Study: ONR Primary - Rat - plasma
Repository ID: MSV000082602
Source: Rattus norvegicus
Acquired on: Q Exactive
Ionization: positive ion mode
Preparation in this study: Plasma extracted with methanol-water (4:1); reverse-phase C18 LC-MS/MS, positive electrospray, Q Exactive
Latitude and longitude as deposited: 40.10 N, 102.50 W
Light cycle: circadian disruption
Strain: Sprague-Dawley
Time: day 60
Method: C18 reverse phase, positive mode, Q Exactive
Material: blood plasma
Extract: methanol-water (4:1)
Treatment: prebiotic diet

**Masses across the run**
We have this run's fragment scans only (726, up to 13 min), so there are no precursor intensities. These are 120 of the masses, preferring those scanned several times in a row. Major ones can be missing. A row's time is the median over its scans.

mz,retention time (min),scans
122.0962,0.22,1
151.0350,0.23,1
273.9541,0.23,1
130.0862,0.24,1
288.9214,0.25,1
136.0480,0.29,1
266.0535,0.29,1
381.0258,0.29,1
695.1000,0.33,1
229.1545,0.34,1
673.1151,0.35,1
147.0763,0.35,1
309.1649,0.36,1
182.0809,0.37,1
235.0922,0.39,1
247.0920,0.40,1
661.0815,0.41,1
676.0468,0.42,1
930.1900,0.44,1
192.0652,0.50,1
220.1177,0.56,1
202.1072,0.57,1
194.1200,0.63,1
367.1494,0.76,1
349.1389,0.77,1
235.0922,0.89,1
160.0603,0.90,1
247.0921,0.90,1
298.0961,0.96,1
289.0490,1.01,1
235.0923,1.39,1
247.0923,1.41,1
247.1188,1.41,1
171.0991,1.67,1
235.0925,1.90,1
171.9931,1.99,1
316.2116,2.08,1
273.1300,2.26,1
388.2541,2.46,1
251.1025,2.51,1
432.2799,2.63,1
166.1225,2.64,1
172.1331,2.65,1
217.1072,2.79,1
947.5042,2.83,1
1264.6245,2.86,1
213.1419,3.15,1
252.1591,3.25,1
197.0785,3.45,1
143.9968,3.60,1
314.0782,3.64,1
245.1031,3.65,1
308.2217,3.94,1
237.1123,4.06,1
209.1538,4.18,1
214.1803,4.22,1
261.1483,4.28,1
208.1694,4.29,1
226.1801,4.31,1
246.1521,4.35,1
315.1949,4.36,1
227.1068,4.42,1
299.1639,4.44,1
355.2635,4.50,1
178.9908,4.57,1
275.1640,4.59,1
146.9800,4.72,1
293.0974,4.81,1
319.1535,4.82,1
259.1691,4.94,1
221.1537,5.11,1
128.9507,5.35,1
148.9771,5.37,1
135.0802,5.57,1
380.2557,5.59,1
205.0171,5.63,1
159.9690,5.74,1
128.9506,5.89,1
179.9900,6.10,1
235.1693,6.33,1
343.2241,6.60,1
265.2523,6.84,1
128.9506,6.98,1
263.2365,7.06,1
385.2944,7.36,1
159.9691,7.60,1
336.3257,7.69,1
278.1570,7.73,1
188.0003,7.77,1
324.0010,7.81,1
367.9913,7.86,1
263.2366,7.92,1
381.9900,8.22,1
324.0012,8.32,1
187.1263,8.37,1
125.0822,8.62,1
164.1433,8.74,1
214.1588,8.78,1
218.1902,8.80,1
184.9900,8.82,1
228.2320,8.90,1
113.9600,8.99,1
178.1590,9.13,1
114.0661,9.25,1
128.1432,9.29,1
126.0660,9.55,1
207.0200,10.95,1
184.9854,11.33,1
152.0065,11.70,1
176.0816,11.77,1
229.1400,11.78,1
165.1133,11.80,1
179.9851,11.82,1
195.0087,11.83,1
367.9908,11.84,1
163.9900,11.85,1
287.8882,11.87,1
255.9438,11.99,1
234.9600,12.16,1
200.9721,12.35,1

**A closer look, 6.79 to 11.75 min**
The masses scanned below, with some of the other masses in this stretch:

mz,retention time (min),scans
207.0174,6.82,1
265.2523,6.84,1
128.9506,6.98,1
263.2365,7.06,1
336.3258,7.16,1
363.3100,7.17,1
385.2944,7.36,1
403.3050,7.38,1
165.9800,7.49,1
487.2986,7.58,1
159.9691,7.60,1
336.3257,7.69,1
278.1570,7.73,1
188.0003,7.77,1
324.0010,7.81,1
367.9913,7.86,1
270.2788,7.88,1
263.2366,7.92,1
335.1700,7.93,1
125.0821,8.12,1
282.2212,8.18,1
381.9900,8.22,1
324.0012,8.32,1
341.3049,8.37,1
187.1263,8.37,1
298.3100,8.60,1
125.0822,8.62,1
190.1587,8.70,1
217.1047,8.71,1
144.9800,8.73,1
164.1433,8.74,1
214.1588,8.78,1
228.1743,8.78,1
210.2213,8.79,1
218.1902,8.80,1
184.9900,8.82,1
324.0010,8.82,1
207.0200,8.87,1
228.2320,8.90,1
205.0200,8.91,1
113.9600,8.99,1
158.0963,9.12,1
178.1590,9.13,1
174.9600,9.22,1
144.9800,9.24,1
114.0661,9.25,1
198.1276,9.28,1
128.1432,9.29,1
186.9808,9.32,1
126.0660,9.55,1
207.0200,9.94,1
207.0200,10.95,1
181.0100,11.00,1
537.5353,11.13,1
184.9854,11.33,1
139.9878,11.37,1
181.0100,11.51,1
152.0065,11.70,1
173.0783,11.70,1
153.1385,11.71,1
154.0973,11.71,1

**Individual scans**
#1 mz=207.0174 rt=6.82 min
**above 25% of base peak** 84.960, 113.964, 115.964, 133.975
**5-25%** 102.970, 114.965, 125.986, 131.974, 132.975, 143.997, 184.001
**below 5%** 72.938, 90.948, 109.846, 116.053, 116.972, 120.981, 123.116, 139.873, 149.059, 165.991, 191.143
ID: Likely inorganic or metal-containing ion.

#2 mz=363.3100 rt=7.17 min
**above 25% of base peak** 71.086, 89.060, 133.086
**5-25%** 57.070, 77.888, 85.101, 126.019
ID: Likely 3,6,9,12-Tetraoxatetracosan-1-ol, CCCCCCCCCCCCOCCOCCOCCOCCO or a close isomer (C20H42O5, [M+H]+). Likely class: Organooxygen compounds.
Annotated peaks:
- 57.070 = C4H9+
- 71.086 = C5H11+
- 85.101 = C6H13+

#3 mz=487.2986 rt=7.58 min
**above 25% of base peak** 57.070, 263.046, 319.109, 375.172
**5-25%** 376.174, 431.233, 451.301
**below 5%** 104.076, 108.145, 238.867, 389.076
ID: Tentatively CC(C)(C)c1cc2c(c(C(C)(C)C)c1)OP(=O)(O)Oc1c(cc(C(C)(C)C)cc1C(C)(C)C)C2 (C29H43O4P, [M+H]+). Likely class: Organic phosphoric acids and derivatives.
Annotated peaks:
- 57.070 = C4H9+
- 263.046 = C13H12O4P+
- 319.109 = C17H20O4P+ loss of C12H24
- 375.172 = C21H28O4P+ loss of C8H16
- 431.233 = C25H36O4P+ loss of C4H8
Chance of each structure for C29H43O4P [M+H]+:
- CC(C)(C)c1cc2c(c(C(C)(C)C)c1)OP(=O)(O)Oc1c(cc(C(C)(C)C)cc1C(C)(C)C)C2, p=0.52
- CC(C)(C)c1ccc2c(C(C)(C)C)c1Cc1c(C(C)(C)C)ccc(c1C(C)(C)C)OP(=O)(O)O2, p=0.04
- COP1(=O)Oc2c(cc(C(C)(C)C)cc2C(C)(C)C)-c2cc(C(C)(C)C)cc(C(C)(C)C)c2O1, p=0.04
- CC(C)(C)c1cc2c(c(C(C)(C)C)c1)Cc1c(cc(C(C)(C)C)cc1C(C)(C)C)OP(=O)(O)O2, p=0.04
- none of these, p=0.36

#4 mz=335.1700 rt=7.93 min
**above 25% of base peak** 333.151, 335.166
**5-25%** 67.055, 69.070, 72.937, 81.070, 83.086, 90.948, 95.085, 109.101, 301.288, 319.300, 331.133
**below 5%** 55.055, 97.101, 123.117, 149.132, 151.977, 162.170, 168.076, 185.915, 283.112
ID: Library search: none. No confident formula. Low-mass fragments fit 123.117 C9H15+, 109.101 C8H13+, 97.101 C7H13+, 95.085 C7H11+, 83.086 C6H11+, 81.070 C6H9+, 69.070 C5H9+, 67.055 C5H7+.

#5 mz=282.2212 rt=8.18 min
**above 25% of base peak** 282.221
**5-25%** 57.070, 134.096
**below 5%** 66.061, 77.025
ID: Likely DBDPA, CC(C)(C)c1ccc(Nc2ccc(C(C)(C)C)cc2)cc1 (C20H27N, [M+H]+). Likely class: Benzene and substituted derivatives.
Annotated peaks:
- 57.070 = C4H9+ (piece *C(C)(C)C)
- 134.096 = C9H12N+ loss of C11H16
- 282.221 = precursor
Chance of each structure for C20H27N [M+H]+:
- DBDPA, CC(C)(C)c1ccc(Nc2ccc(C(C)(C)C)cc2)cc1, p=0.77
- 3-tert-butyl-N-(4-tert-butylphenyl)aniline, CC(C)(C)c1ccc(Nc2cccc(C(C)(C)C)c2)cc1, p=0.03
- none of these, p=0.20

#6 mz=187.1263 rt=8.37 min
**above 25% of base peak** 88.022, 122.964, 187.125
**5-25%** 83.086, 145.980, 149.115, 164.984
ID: Ion C9H19N2S+, likely [M+H]+ of C9H18N2S; structure open. A better scan would help confirm this.
Annotated peaks:
- 83.086 = C6H11+ loss of C3H8N2S
- 88.022 = C3H6NS+ loss of C6H13N
- 187.125 = precursor
Chance of each structure for C9H18N2S [M+H]+:
- 3-cyclohexyl-1,1-dimethylthiourea, CN(C)C(=S)NC1CCCCC1, p=0.44
- none of these, p=0.56

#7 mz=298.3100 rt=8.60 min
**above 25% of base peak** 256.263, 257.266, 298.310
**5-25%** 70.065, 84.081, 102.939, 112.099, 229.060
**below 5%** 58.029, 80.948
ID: Ion C19H40NO+, likely [M+H]+ of C19H39NO; structure open.
Annotated peaks:
- 58.029 = C2H4NO+
- 70.065 = C4H8N+
- 84.081 = C5H10N+
- 256.263 = C16H34NO+ loss of C3H6
- 298.310 = precursor

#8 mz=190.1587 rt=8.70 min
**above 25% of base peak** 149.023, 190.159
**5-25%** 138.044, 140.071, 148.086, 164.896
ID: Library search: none. No confident formula.

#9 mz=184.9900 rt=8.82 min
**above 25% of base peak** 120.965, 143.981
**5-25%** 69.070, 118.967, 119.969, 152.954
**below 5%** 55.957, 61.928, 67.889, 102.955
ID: Likely inorganic or metal-containing ion.

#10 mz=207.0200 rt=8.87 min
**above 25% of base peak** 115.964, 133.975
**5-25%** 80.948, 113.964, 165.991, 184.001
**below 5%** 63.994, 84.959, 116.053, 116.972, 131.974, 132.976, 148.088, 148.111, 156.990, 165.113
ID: Likely inorganic or metal-containing ion. A better scan would help confirm this.

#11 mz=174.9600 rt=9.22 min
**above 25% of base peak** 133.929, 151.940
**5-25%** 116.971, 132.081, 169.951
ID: Likely inorganic or metal-containing ion.

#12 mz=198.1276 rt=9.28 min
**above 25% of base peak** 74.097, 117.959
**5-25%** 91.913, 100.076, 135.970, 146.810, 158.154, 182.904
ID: Composition C14H16N+; not identified further. A better scan would help confirm this.

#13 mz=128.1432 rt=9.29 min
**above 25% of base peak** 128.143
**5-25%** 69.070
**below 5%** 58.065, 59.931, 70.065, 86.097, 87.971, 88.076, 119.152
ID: Ion C8H18N+, likely [M+H]+ of C8H17N; structure open.
Annotated peaks:
- 58.065 = C3H8N+ loss of C5H10
- 69.070 = C5H9+ loss of C3H9N
- 70.065 = C4H8N+ loss of C4H10
- 86.097 = C5H12N+ loss of C3H6
- 128.143 = precursor

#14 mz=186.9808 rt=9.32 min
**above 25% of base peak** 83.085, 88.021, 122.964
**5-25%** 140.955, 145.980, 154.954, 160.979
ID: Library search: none. No confident formula. Losses from the precursor: CH4O to 154.954, CH2O2 + H2O to 122.964.

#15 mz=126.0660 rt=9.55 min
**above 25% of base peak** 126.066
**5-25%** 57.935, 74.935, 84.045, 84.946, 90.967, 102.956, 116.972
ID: Best ion formula, uncertain: C5H8N3O+.

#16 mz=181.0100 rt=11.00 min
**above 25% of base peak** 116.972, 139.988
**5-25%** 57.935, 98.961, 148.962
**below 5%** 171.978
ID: Likely inorganic or metal-containing ion.

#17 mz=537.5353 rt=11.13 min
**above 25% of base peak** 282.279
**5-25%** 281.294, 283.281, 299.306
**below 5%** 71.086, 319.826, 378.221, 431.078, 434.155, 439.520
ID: [M+H]+ of C34H68N2O2; a weak lead is N-[2-(hexadecanoylamino)ethyl]hexadecanamide, CCCCCCCCCCCCCCCC(=O)NCCNC(=O)CCCCCCCCCCCCCCC or something close to it. Likely class: Fatty Acyls.
Annotated peaks:
- 281.294 = C18H37N2+
- 282.279 = C18H36NO+
- 299.306 = C18H39N2O+

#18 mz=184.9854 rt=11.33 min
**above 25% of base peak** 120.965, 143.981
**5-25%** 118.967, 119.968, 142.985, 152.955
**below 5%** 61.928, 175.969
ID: Likely inorganic or metal-containing ion.

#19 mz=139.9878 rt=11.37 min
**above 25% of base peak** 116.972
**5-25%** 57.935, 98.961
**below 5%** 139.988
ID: Likely inorganic or metal-containing ion.

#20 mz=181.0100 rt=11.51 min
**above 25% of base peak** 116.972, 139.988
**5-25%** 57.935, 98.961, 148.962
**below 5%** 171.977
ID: Likely inorganic or metal-containing ion.

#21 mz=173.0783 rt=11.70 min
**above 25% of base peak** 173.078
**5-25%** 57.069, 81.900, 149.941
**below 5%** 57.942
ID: Likely inorganic or metal-containing ion. A better scan would help confirm this.

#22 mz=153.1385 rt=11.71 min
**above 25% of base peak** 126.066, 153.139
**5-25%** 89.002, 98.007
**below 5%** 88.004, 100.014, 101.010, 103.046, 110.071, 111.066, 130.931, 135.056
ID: Best ion formula, uncertain: C9H17N2+. A better scan would help confirm this.

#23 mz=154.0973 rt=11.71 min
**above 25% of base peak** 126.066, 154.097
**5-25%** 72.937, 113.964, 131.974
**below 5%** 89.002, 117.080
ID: Ion C7H12N3O+, likely [M+H]+ of C7H11N3O; structure open.
Annotated peaks:
- 126.066 = C5H8N3O+ loss of C2H4
- 154.097 = precursor
Chance of each structure for C7H11N3O [M+H]+:
- 4-ethoxy-6-methylpyrimidin-2-amine, CCOc1cc(C)nc(N)n1, p=0.12
- none of these, p=0.88

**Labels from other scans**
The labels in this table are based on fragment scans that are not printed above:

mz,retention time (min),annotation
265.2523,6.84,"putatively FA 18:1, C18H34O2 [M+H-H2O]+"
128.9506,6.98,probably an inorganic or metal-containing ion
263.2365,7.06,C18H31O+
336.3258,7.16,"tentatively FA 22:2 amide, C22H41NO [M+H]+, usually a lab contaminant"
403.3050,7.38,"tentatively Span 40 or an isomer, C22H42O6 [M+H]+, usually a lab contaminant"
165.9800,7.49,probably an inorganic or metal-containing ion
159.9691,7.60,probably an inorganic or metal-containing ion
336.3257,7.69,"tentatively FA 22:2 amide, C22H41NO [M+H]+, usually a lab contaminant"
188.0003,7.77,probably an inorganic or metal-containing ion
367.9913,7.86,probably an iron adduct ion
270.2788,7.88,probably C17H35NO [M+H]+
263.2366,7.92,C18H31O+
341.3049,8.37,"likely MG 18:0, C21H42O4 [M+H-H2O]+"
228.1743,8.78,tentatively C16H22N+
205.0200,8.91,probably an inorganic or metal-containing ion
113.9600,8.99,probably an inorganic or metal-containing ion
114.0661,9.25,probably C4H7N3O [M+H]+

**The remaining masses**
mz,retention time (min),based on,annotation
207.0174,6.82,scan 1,probably an inorganic or metal-containing ion
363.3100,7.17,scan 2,"likely 3,6,9,12-Tetraoxatetracosan-1-ol or an isomer, C20H42O5 [M+H]+, usually a lab contaminant"
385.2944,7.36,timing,"probably [M+H-H2O]+ of the molecule that gives 403.3050 (tentatively Span 40 or an isomer), usually a lab contaminant"
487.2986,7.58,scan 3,"tentatively CC(C)(C)c1cc2c(c(C(C)(C)C)c1)OP(=O)(O)Oc1c(cc(C(C)(C)C)cc1C(C)(C)C)C2, C29H43O4P [M+H]+, usually a lab contaminant"
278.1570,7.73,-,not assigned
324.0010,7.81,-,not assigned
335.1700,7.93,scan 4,not assigned
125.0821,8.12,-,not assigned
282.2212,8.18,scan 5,"likely DBDPA, C20H27N [M+H]+, usually a lab contaminant"
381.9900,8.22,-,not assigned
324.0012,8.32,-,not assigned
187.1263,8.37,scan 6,probably C9H18N2S [M+H]+
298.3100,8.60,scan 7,probably C19H39NO [M+H]+
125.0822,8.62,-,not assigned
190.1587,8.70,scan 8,not assigned
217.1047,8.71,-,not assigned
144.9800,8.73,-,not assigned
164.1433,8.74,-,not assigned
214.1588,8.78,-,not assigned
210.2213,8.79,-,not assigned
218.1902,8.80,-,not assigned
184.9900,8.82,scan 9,probably an inorganic or metal-containing ion
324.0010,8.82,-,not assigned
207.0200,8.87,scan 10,probably an inorganic or metal-containing ion
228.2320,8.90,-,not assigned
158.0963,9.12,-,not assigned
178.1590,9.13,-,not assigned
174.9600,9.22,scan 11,probably an inorganic or metal-containing ion
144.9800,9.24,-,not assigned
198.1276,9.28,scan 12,probably C14H16N+
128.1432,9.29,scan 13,probably C8H17N [M+H]+
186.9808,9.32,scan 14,not assigned
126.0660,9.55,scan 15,tentatively C5H8N3O+
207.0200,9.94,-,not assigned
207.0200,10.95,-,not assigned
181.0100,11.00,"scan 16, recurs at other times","probably an inorganic or metal-containing ion (perhaps background, or a peak's tail)"
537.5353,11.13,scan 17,"tentatively N-[2-(hexadecanoylamino)ethyl]hexadecanamide or an isomer, C34H68N2O2 [M+H]+, usually a lab contaminant"
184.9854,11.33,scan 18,probably an inorganic or metal-containing ion
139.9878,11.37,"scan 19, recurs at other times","probably an inorganic or metal-containing ion (perhaps background, or a peak's tail)"
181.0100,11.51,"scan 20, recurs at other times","probably an inorganic or metal-containing ion (perhaps background, or a peak's tail)"
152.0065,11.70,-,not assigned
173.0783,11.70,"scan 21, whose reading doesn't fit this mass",not assigned
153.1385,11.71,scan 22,tentatively C9H17N2+
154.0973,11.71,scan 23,probably C7H11N3O [M+H]+

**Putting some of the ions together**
- At 7.38 min, 2 masses probably come from one molecule, tentatively Span 40 or an isomer (C22H42O6), usually a lab contaminant: 403.3050 [M+H]+ and 385.2944 [M+H-H2O]+.